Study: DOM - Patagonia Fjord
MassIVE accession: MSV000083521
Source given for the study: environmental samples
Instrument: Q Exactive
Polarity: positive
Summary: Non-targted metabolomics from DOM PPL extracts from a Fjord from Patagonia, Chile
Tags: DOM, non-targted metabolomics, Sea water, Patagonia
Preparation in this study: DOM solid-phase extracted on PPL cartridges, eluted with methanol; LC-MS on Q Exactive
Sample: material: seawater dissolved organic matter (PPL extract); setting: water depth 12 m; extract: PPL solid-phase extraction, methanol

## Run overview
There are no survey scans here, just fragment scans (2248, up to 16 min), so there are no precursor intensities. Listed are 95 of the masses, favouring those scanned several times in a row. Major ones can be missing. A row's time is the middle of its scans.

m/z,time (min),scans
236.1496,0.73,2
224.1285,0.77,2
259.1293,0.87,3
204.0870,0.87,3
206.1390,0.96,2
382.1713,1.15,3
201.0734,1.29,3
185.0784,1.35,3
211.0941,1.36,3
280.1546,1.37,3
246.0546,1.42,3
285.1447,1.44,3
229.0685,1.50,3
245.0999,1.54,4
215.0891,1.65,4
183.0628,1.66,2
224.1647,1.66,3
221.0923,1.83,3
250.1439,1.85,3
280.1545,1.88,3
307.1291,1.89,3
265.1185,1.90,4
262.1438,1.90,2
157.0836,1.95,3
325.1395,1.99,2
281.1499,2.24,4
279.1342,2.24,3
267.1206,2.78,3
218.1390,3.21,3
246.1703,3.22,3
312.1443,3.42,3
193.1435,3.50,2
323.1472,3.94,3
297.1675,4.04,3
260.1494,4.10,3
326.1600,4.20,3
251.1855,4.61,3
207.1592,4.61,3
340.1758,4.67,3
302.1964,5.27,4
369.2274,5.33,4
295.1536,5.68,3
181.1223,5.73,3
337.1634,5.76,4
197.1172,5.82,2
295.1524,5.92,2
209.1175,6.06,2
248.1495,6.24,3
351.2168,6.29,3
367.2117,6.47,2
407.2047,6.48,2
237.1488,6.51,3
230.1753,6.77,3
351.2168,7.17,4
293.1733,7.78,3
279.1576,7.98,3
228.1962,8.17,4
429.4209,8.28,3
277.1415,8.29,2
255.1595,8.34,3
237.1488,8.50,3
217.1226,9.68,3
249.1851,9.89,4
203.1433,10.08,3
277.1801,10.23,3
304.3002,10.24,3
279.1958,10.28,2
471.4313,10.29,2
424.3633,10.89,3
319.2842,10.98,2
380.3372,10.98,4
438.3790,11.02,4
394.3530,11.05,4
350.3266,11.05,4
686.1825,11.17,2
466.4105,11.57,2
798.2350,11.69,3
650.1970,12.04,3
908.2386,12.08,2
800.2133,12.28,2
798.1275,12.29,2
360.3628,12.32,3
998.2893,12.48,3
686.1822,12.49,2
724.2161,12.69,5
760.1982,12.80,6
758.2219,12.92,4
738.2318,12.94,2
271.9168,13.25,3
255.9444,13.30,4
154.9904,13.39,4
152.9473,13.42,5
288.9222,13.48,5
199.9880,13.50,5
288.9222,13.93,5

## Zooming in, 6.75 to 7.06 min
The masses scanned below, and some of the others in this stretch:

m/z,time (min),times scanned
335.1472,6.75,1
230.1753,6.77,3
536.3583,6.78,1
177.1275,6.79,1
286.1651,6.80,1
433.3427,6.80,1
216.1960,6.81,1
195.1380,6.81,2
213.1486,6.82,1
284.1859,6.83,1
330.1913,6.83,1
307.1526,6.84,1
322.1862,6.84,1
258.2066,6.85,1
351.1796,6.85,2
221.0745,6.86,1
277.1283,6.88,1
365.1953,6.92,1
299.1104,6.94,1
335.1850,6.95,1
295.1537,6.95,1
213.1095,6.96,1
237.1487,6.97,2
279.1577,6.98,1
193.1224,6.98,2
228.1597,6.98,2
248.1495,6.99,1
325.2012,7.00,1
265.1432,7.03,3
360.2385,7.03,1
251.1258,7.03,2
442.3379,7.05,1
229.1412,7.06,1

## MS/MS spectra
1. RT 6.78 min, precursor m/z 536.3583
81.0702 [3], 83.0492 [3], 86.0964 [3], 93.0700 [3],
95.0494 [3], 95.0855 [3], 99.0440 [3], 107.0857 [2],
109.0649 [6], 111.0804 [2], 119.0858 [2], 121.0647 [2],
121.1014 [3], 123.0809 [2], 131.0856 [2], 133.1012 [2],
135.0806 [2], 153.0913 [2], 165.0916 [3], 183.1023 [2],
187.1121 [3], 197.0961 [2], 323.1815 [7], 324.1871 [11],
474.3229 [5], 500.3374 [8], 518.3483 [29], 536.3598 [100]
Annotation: Tentative composition C30H50NO7+. This spectrum alone may not be enough to confirm it.
Peaks:
  536.3598 C30H50NO7+ (precursor)
  518.3483 C30H48NO6+ (loss of H2O)
  500.3374 C30H46NO5+ (loss of 2 H2O)
  474.3229 C28H44NO5+ (loss of C2H6O2)
  197.0961 C14H13O+
  187.1121 C13H15O+
  183.1023 C10H15O3+
  165.0916 C10H13O2+
  153.0913 C9H13O2+
  135.0806 C9H11O+
  133.1012 C10H13+
  131.0856 C10H11+
  121.0647 C8H9O+
  119.0858 C9H11+
  111.0804 C7H11O+
  109.0649 C7H9O+
  107.0857 C8H11+
  99.0440 C5H7O2+
  95.0855 C7H11+
  95.0494 C6H7O+
  93.0700 C7H9+
  86.0964 C5H12N+
  83.0492 C5H7O+
  81.0702 C6H9+

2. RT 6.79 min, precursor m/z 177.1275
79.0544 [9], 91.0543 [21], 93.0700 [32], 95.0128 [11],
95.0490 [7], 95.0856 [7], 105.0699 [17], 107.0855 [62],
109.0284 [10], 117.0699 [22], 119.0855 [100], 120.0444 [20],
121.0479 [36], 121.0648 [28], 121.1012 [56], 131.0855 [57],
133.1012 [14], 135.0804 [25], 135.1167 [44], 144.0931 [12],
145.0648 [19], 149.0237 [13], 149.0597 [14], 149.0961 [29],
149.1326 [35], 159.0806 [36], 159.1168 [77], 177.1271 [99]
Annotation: Composition C12H17O+; not identified further.
Peaks:
  177.1271 C12H17O+ (precursor)
  159.1168 C12H15+ (loss of H2O)
  149.1326 C11H17+ (loss of CO)
  149.0961 C10H13O+ (loss of C2H4)
  144.0931 C11H12+•
  135.1167 C10H15+ (loss of C2H2O)
  135.0804 C9H11O+ (loss of C3H6)
  133.1012 C10H13+ (loss of C2H4O)
  131.0855 C10H11+ (loss of C2H6O)
  121.0648 C8H9O+ (loss of C4H8)
  119.0855 C9H11+ (loss of C3H6O)
  117.0699 C9H9+ (loss of C3H8O)
  107.0855 C8H11+ (loss of C4H6O)
  105.0699 C8H9+ (loss of C4H8O)
  95.0856 C7H11+ (loss of C5H6O)
  95.0490 C6H7O+ (loss of C6H10)
  93.0700 C7H9+ (loss of C5H8O)
  91.0543 C7H7+ (loss of C5H10O)
  79.0544 C6H7+ (loss of C6H10O)

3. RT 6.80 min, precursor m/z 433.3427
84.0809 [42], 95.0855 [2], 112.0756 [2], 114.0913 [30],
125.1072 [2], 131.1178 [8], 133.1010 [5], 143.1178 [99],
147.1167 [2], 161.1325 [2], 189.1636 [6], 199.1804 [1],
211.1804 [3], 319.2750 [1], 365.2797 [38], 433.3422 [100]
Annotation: Composition C26H45N2O3+; not identified further.
Peaks:
  433.3422 C26H45N2O3+ (precursor)
  365.2797 C21H37N2O3+ (loss of C5H8)
  189.1636 C14H21+
  143.1178 C7H15N2O+
  133.1010 C10H13+
  131.1178 C6H15N2O+
  114.0913 C6H12NO+
  84.0809 C5H10N+

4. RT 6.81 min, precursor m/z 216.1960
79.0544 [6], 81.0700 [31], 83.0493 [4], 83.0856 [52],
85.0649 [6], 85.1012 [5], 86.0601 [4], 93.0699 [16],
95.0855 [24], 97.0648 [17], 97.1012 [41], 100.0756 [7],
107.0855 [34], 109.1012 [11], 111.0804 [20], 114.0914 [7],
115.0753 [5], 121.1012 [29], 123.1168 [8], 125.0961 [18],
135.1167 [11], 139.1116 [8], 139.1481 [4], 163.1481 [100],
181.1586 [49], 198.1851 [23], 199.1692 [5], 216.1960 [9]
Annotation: Composition C12H26NO2+; not identified further.
Peaks:
  216.1960 C12H26NO2+ (precursor)
  199.1692 C12H23O2+ (loss of NH3)
  198.1851 C12H24NO+ (loss of H2O)
  181.1586 C12H21O+ (loss of H2O + NH3)
  163.1481 C12H19+ (loss of 2 H2O + NH3)
  139.1481 C10H19+ (loss of C2H7NO2)
  139.1116 C9H15O+
  135.1167 C10H15+
  123.1168 C9H15+
  115.0753 C6H11O2+
  114.0914 C6H12NO+
  111.0804 C7H11O+
  109.1012 C8H13+
  107.0855 C8H11+
  100.0756 C5H10NO+
  97.1012 C7H13+
  97.0648 C6H9O+
  95.0855 C7H11+
  93.0699 C7H9+
  86.0601 C4H8NO+
  85.1012 C6H13+
  85.0649 C5H9O+
  83.0856 C6H11+
  81.0700 C6H9+
  79.0544 C6H7+

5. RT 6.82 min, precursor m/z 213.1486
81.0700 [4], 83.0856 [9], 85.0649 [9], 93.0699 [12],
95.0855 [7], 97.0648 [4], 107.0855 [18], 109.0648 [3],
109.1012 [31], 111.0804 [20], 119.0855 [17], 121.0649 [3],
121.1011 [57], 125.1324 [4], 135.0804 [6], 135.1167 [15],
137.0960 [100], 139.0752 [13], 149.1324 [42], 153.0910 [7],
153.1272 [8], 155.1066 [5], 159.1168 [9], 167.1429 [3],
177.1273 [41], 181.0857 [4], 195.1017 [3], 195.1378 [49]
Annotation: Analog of gamma-Decalactone (CCCCCCC1CCC(=O)O1); mass difference +42.0106, +C2H2O. 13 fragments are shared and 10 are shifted. Likely C12H20O3, observed as [M+H]+. The link is tentative.
Peaks:
  195.1378 C12H19O2+ (loss of H2O)
  177.1273 C12H17O+ (loss of 2 H2O)
  155.1066 C9H15O2+ (loss of C3H6O)
  153.1272 C10H17O+ (loss of C2H4O2)
  153.0910 C9H13O2+ (loss of C3H8O)
  139.0752 C8H11O2+ (loss of C4H10O)
  137.0960 C9H13O+ (loss of C3H8O2)
  135.1167 C10H15+ (loss of C2H6O3)
  135.0804 C9H11O+
  119.0855 C9H11+
  111.0804 C7H11O+
  109.1012 C8H13+
  109.0648 C7H9O+
  107.0855 C8H11+
  97.0648 C6H9O+
  95.0855 C7H11+
  93.0699 C7H9+
  85.0649 C5H9O+
  83.0856 C6H11+
  81.0700 C6H9+

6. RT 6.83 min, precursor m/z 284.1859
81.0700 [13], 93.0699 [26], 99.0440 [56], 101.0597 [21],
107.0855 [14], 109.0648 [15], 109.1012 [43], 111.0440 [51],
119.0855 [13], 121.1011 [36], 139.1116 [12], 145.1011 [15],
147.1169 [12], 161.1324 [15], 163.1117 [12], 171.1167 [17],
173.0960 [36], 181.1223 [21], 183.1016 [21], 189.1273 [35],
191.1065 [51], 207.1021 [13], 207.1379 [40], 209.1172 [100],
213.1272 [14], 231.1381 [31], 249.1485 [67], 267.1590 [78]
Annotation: C15H26NO4+; most likely C15H22O4 as [M+NH4]+. No structure assigned.
Peaks:
  267.1590 C15H23O4+ (loss of NH3)
  249.1485 C15H21O3+ (loss of H2O + NH3)
  231.1381 C15H19O2+ (loss of 2 H2O + NH3)
  213.1272 C15H17O+
  209.1172 C12H17O3+ (loss of C3H9NO)
  207.1379 C13H19O2+ (loss of C2H7NO2)
  207.1021 C12H15O3+
  191.1065 C12H15O2+
  189.1273 C13H17O+
  183.1016 C10H15O3+
  181.1223 C11H17O2+
  173.0960 C12H13O+
  171.1167 C13H15+
  163.1117 C11H15O+
  161.1324 C12H17+
  147.1169 C11H15+
  145.1011 C11H13+
  139.1116 C9H15O+
  119.0855 C9H11+
  111.0440 C6H7O2+
  109.1012 C8H13+
  109.0648 C7H9O+
  107.0855 C8H11+
  101.0597 C5H9O2+
  99.0440 C5H7O2+
  93.0699 C7H9+
  81.0700 C6H9+

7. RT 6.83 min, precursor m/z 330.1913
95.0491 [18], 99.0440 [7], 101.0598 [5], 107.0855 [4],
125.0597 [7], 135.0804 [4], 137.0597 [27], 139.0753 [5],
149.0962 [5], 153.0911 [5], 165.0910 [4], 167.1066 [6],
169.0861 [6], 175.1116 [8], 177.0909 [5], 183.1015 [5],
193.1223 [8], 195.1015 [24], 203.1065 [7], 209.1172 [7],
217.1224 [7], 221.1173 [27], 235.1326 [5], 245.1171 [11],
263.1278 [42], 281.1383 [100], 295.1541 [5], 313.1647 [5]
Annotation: C16H28NO6+; most likely C16H24O6 as [M+NH4]+. No structure assigned.
Peaks:
  313.1647 C16H25O6+ (loss of NH3)
  295.1541 C16H23O5+ (loss of H2O + NH3)
  281.1383 C15H21O5+
  263.1278 C15H19O4+
  245.1171 C15H17O3+
  235.1326 C14H19O3+
  221.1173 C13H17O3+
  217.1224 C14H17O2+
  209.1172 C12H17O3+
  203.1065 C13H15O2+
  195.1015 C11H15O3+
  193.1223 C12H17O2+
  183.1015 C10H15O3+
  177.0909 C11H13O2+
  175.1116 C12H15O+
  169.0861 C9H13O3+
  167.1066 C10H15O2+
  153.0911 C9H13O2+
  149.0962 C10H13O+
  139.0753 C8H11O2+
  137.0597 C8H9O2+
  135.0804 C9H11O+
  125.0597 C7H9O2+
  101.0598 C5H9O2+
  99.0440 C5H7O2+
  95.0491 C6H7O+

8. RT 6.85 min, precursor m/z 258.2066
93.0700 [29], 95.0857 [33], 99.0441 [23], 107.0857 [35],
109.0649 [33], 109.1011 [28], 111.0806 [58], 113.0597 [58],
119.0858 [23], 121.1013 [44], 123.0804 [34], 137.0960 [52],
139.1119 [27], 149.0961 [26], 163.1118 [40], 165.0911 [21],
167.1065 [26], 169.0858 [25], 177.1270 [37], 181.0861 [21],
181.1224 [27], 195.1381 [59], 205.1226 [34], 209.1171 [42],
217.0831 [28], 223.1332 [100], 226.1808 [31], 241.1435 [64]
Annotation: Tentative composition C14H28NO3+. This spectrum alone may not be enough to confirm it.
Peaks:
  226.1808 C13H24NO2+ (loss of CH4O)
  195.1381 C12H19O2+
  181.1224 C11H17O2+
  177.1270 C12H17O+
  163.1118 C11H15O+
  139.1119 C9H15O+
  137.0960 C9H13O+
  119.0858 C9H11+
  113.0597 C6H9O2+
  111.0806 C7H11O+
  109.1011 C8H13+
  109.0649 C7H9O+
  107.0857 C8H11+
  99.0441 C5H7O2+
  95.0857 C7H11+
  93.0700 C7H9+

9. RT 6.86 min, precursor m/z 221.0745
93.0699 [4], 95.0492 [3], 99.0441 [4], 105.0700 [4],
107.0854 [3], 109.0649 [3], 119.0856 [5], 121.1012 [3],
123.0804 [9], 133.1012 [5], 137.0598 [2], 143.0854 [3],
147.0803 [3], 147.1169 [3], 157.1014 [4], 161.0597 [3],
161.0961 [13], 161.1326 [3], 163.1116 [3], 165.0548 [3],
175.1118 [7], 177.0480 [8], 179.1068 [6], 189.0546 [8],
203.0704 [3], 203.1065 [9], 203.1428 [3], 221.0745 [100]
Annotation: Tentatively 2-(4-Morpholinyl)benzothiazole, c1ccc2sc(N3CCOCC3)nc2c1 (C11H12N2OS, [M+H]+). This spectrum alone may not be enough to confirm it.
Peaks:
  221.0745 C11H13N2OS+ (precursor)
  177.0480 C9H9N2S+ (loss of C2H4O)
  161.0961 C11H13O+ (loss of N2S)
  147.0803 C10H11O+ (loss of CH2N2S)
  143.0854 C11H11+ (loss of H2N2OS)
  133.1012 C10H13+ (loss of CN2OS)
  119.0856 C9H11+
  109.0649 C7H9O+
  107.0854 C8H11+
  105.0700 C8H9+
  95.0492 C6H7O+
  93.0699 C7H9+
Structure candidates for C11H12N2OS [M+H]+, most likely first:
  2-(4-Morpholinyl)benzothiazole, c1ccc2sc(N3CCOCC3)nc2c1 0.50
  none of these 0.50

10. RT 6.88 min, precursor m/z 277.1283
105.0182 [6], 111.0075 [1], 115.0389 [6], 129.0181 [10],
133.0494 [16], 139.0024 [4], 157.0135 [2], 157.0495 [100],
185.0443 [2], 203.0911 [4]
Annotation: Triethyl citrate, C12H20O7, [M+H]+, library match (level 2). SMILES CCOC(=O)CC(O)(CC(=O)OCC)C(=O)OCC.
Peaks:
  203.0911 C9H15O5+ (loss of C3H6O2)
  157.0495 C7H9O4+
  133.0494 C5H9O4+
  129.0181 C5H5O4+
  115.0389 C5H7O3+
  111.0075 C5H3O3+
  105.0182 C3H5O4+

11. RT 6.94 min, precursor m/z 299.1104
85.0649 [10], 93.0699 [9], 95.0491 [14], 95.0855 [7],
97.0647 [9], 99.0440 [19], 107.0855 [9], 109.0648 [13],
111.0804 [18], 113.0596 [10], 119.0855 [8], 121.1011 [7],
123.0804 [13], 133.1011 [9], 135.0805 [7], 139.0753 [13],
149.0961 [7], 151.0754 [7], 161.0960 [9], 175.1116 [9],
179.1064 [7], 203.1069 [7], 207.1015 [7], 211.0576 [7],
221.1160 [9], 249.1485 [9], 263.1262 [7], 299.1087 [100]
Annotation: Elutes with scan 10, and together they fit one molecule, C12H20O7, as [M+H]+ there and [M+Na]+ here. So this ion is probably C12H20NaO7+.
Peaks:
  299.1087 C12H20NaO7+ (precursor)
  211.0576 C8H12NaO5+ (loss of C4H8O2)
  207.1015 C12H15O3+
  179.1064 C11H15O2+
  161.0960 C11H13O+
  151.0754 C9H11O2+
  149.0961 C10H13O+
  139.0753 C8H11O2+
  135.0805 C9H11O+
  133.1011 C10H13+
  119.0855 C9H11+
  113.0596 C6H9O2+
  111.0804 C7H11O+
  109.0648 C7H9O+
  107.0855 C8H11+
  99.0440 C5H7O2+
  97.0647 C6H9O+
  95.0855 C7H11+
  95.0491 C6H7O+
  93.0699 C7H9+
  85.0649 C5H9O+

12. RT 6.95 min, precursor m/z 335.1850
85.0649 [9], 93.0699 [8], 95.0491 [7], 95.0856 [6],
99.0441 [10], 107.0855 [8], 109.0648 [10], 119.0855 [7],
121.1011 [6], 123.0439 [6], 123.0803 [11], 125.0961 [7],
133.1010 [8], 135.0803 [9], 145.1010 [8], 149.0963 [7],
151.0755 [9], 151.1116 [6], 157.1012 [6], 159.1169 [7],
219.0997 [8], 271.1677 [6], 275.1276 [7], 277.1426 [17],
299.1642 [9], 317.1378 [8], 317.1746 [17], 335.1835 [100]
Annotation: Composition C19H27O5+; not identified further. A better scan would help confirm this.
Peaks:
  335.1835 C19H27O5+ (precursor)
  317.1746 C19H25O4+ (loss of H2O)
  299.1642 C19H23O3+ (loss of 2 H2O)
  277.1426 C16H21O4+ (loss of C3H6O)
  275.1276 C16H19O4+ (loss of C3H8O)
  159.1169 C12H15+
  157.1012 C12H13+
  151.1116 C10H15O+
  151.0755 C9H11O2+
  149.0963 C10H13O+
  145.1010 C11H13+
  135.0803 C9H11O+
  133.1010 C10H13+
  125.0961 C8H13O+
  123.0439 C7H7O2+
  119.0855 C9H11+
  109.0648 C7H9O+
  107.0855 C8H11+
  99.0441 C5H7O2+
  95.0856 C7H11+
  95.0491 C6H7O+
  93.0699 C7H9+
  85.0649 C5H9O+

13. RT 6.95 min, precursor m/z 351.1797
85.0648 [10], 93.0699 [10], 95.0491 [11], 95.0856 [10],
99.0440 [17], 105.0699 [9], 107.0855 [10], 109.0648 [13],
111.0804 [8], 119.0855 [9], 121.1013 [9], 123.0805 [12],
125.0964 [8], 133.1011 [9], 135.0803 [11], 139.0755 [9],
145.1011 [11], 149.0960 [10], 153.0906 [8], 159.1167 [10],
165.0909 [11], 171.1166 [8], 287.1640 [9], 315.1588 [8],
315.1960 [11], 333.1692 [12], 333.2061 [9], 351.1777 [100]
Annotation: C17H28NaO6+; most likely C17H28O6 as [M+Na]+. No structure assigned.
Peaks:
  351.1777 C17H28NaO6+ (precursor)
  171.1166 C13H15+
  165.0909 C10H13O2+
  159.1167 C12H15+
  153.0906 C9H13O2+
  149.0960 C10H13O+
  145.1011 C11H13+
  139.0755 C8H11O2+
  135.0803 C9H11O+
  133.1011 C10H13+
  125.0964 C8H13O+
  119.0855 C9H11+
  111.0804 C7H11O+
  109.0648 C7H9O+
  107.0855 C8H11+
  105.0699 C8H9+
  99.0440 C5H7O2+
  95.0856 C7H11+
  95.0491 C6H7O+
  93.0699 C7H9+
  85.0648 C5H9O+

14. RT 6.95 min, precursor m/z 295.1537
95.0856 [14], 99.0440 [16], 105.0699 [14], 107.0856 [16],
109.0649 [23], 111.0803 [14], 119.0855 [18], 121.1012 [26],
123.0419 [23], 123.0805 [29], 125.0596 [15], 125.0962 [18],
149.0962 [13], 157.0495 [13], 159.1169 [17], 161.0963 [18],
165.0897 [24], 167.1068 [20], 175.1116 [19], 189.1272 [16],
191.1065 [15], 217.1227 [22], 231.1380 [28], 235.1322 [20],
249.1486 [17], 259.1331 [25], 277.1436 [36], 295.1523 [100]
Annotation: Tentative composition C16H23O5+.
Peaks:
  295.1523 C16H23O5+ (precursor)
  277.1436 C16H21O4+ (loss of H2O)
  259.1331 C16H19O3+ (loss of 2 H2O)
  249.1486 C15H21O3+ (loss of CH2O2)
  235.1322 C14H19O3+ (loss of C2H4O2)
  231.1380 C15H19O2+ (loss of CH2O2 + H2O)
  217.1227 C14H17O2+ (loss of C2H6O3)
  191.1065 C12H15O2+
  189.1272 C13H17O+
  175.1116 C12H15O+
  167.1068 C10H15O2+
  161.0963 C11H13O+
  159.1169 C12H15+
  157.0495 C7H9O4+
  149.0962 C10H13O+
  125.0962 C8H13O+
  125.0596 C7H9O2+
  119.0855 C9H11+
  111.0803 C7H11O+
  109.0649 C7H9O+
  107.0856 C8H11+
  105.0699 C8H9+
  99.0440 C5H7O2+
  95.0856 C7H11+
Structure candidates for C16H22O5 [M+H]+, most likely first:
  CC1=C(C=O)OC2OC3(C)CCC4C(C)CCC1C24OO3 0.07
  C=C1C(=O)OC2OC3(C)CCC4C(C)CCC1(C)C24OO3 0.05
  none of these 0.88

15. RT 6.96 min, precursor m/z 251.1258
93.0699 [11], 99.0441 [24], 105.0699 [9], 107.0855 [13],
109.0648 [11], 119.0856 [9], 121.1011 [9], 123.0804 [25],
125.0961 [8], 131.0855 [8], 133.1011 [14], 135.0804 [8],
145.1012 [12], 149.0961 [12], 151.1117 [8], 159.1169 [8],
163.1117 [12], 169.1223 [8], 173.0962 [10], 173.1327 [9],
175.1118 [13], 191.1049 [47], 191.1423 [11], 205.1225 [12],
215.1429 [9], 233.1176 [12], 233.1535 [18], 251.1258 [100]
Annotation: C12H20NaO4+; most likely C12H20O4 as [M+Na]+. No structure assigned.
Peaks:
  251.1258 C12H20NaO4+ (precursor)
  191.1049 C10H16NaO2+ (loss of C2H4O2)
  175.1118 C12H15O+
  173.0962 C12H13O+
  169.1223 C10H17O2+ (loss of C2H3NaO2)
  163.1117 C11H15O+
  159.1169 C12H15+
  151.1117 C10H15O+
  149.0961 C10H13O+
  145.1012 C11H13+
  135.0804 C9H11O+
  133.1011 C10H13+
  131.0855 C10H11+
  125.0961 C8H13O+
  119.0856 C9H11+
  109.0648 C7H9O+
  107.0855 C8H11+
  105.0699 C8H9+
  99.0441 C5H7O2+
  93.0699 C7H9+

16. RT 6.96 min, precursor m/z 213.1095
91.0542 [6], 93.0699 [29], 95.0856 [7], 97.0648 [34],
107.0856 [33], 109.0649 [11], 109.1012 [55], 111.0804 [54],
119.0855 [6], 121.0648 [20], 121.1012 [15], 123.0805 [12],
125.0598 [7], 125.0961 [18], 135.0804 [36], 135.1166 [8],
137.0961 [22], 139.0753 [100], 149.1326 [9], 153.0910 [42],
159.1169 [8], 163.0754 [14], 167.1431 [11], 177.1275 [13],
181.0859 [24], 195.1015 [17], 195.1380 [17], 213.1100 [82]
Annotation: Tentative composition C9H18NaO4+.
Peaks:
  213.1100 C9H18NaO4+ (precursor)
  153.0910 C9H13O2+
  139.0753 C8H11O2+
  137.0961 C9H13O+
  135.0804 C9H11O+
  125.0961 C8H13O+
  125.0598 C7H9O2+
  121.0648 C8H9O+
  119.0855 C9H11+
  111.0804 C7H11O+
  109.1012 C8H13+
  109.0649 C7H9O+
  107.0856 C8H11+
  97.0648 C6H9O+
  95.0856 C7H11+
  93.0699 C7H9+
  91.0542 C7H7+

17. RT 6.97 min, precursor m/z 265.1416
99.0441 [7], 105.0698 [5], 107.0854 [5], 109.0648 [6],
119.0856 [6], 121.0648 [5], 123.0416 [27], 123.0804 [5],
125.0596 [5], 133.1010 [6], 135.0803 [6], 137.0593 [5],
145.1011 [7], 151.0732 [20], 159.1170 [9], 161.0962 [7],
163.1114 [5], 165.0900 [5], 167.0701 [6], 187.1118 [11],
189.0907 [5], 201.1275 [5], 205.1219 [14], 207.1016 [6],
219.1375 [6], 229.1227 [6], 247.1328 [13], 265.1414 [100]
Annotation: C13H22NaO4+; most likely C13H22O4 as [M+Na]+. No structure assigned. Another ion of the same compound would help confirm this.
Peaks:
  265.1414 C13H22NaO4+ (precursor)
  205.1219 C13H17O2+
  187.1118 C13H15O+
  167.0701 C9H11O3+
  163.1114 C11H15O+
  161.0962 C11H13O+
  159.1170 C12H15+
  151.0732 C7H12NaO2+
  145.1011 C11H13+
  137.0593 C8H9O2+
  135.0803 C9H11O+
  133.1010 C10H13+
  125.0596 C7H9O2+
  123.0416 C5H8NaO2+
  121.0648 C8H9O+
  119.0856 C9H11+
  109.0648 C7H9O+
  107.0854 C8H11+
  105.0698 C8H9+
  99.0441 C5H7O2+

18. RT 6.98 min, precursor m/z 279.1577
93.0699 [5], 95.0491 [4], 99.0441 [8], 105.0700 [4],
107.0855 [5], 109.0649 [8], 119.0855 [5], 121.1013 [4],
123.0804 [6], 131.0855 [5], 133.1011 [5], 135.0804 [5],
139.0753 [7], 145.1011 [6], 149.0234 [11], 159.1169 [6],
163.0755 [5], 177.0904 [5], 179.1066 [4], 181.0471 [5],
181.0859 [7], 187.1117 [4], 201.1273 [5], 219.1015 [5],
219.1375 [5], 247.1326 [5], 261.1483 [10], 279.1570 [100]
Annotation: Tentative composition C14H24NaO4+. A better scan would help confirm this.
Peaks:
  279.1570 C14H24NaO4+ (precursor)
  219.1375 C14H19O2+
  201.1273 C14H17O+
  187.1117 C13H15O+
  181.0859 C10H13O3+
  181.0471 C7H10NaO4+ (loss of C7H14)
  179.1066 C11H15O2+
  177.0904 C11H13O2+
  159.1169 C12H15+
  145.1011 C11H13+
  139.0753 C8H11O2+
  135.0804 C9H11O+
  133.1011 C10H13+
  131.0855 C10H11+
  119.0855 C9H11+
  109.0649 C7H9O+
  107.0855 C8H11+
  105.0700 C8H9+
  99.0441 C5H7O2+
  95.0491 C6H7O+
  93.0699 C7H9+

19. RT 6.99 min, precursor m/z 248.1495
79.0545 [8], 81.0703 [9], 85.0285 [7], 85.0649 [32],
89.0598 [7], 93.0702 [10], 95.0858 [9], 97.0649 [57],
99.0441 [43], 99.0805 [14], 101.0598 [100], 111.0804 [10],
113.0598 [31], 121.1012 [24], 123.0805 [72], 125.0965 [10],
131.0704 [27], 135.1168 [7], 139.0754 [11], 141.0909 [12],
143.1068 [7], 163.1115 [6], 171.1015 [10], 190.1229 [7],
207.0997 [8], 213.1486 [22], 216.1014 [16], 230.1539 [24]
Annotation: C11H22NO5+; most likely C11H18O5 as [M+NH4]+. No structure assigned.
Peaks:
  171.1015 C9H15O3+ (loss of C2H7NO2)
  143.1068 C8H15O2+
  141.0909 C8H13O2+
  139.0754 C8H11O2+
  135.1168 C10H15+
  131.0704 C6H11O3+
  125.0965 C8H13O+
  113.0598 C6H9O2+
  111.0804 C7H11O+
  101.0598 C5H9O2+
  99.0805 C6H11O+
  99.0441 C5H7O2+
  97.0649 C6H9O+
  95.0858 C7H11+
  93.0702 C7H9+
  89.0598 C4H9O2+
  85.0649 C5H9O+
  85.0285 C4H5O2+
  81.0703 C6H9+
  79.0545 C6H7+

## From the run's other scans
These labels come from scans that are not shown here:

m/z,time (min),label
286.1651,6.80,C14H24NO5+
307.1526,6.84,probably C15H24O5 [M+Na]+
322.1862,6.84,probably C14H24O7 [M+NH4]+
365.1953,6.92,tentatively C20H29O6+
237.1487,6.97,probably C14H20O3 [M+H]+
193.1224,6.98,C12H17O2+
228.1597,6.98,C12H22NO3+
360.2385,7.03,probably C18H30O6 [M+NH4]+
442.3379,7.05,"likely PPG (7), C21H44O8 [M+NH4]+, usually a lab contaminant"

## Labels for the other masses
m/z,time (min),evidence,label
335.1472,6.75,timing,probably [M+Na]+ of the molecule that gives 330.1913 (C16H24O6)
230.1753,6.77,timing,probably [M+NH4]+ of the molecule that gives 213.1486 (C12H20O3)
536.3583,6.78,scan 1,tentatively C30H50NO7+
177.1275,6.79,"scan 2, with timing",probably [M+H-2H2O]+ of the molecule that gives 213.1486 (C12H20O3)
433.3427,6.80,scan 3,C26H45N2O3+
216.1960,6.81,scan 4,C12H26NO2+
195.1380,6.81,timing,probably [M+H-H2O]+ of the molecule that gives 213.1486 (C12H20O3)
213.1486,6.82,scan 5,probably C12H20O3 [M+H]+
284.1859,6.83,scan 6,probably C15H22O4 [M+NH4]+
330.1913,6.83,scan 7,probably C16H24O6 [M+NH4]+
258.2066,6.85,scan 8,tentatively C14H28NO3+
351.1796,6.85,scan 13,probably C17H28O6 [M+Na]+
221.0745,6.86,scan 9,"tentatively 2-(4-Morpholinyl)benzothiazole, C11H12N2OS [M+H]+, usually a lab contaminant"
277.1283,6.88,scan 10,"putatively Triethyl citrate, C12H20O7 [M+H]+, usually a lab contaminant"
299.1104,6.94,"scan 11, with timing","probably [M+Na]+ of the molecule that gives 277.1283 (putatively Triethyl citrate), usually a lab contaminant"
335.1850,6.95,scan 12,probably C19H27O5+
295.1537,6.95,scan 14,tentatively C16H23O5+
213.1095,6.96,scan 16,tentatively C9H18NaO4+
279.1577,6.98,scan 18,"tentatively C14H24NaO4+, in a PEG-type series, so probably a contaminant"
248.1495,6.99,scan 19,probably C11H18O5 [M+NH4]+
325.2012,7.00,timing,probably [M+H-H2O]+ of the molecule that gives 360.2385 (C18H30O6)
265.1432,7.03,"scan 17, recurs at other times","probably C13H22O4 [M+Na]+ (perhaps background, or a peak's tail)"
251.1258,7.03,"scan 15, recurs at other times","probably C12H20O4 [M+Na]+ (perhaps background, or a peak's tail)"
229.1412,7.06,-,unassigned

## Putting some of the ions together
- At 6.82 min, 4 masses probably come from one molecule, C12H20O3: 213.1486 [M+H]+, 230.1753 [M+NH4]+, 195.1380 [M+H-H2O]+ and 177.1275 [M+H-2H2O]+.
- At 6.83 min, 2 masses probably come from one molecule, C16H24O6: 330.1913 [M+NH4]+ and 335.1472 [M+Na]+.
- At 6.88 min, 2 masses probably come from one molecule, putatively Triethyl citrate (C12H20O7), usually a lab contaminant: 277.1283 [M+H]+ and 299.1104 [M+Na]+.
- At 7.03 min, 2 masses probably come from one molecule, C18H30O6: 360.2385 [M+NH4]+ and 325.2012 [M+H-H2O]+.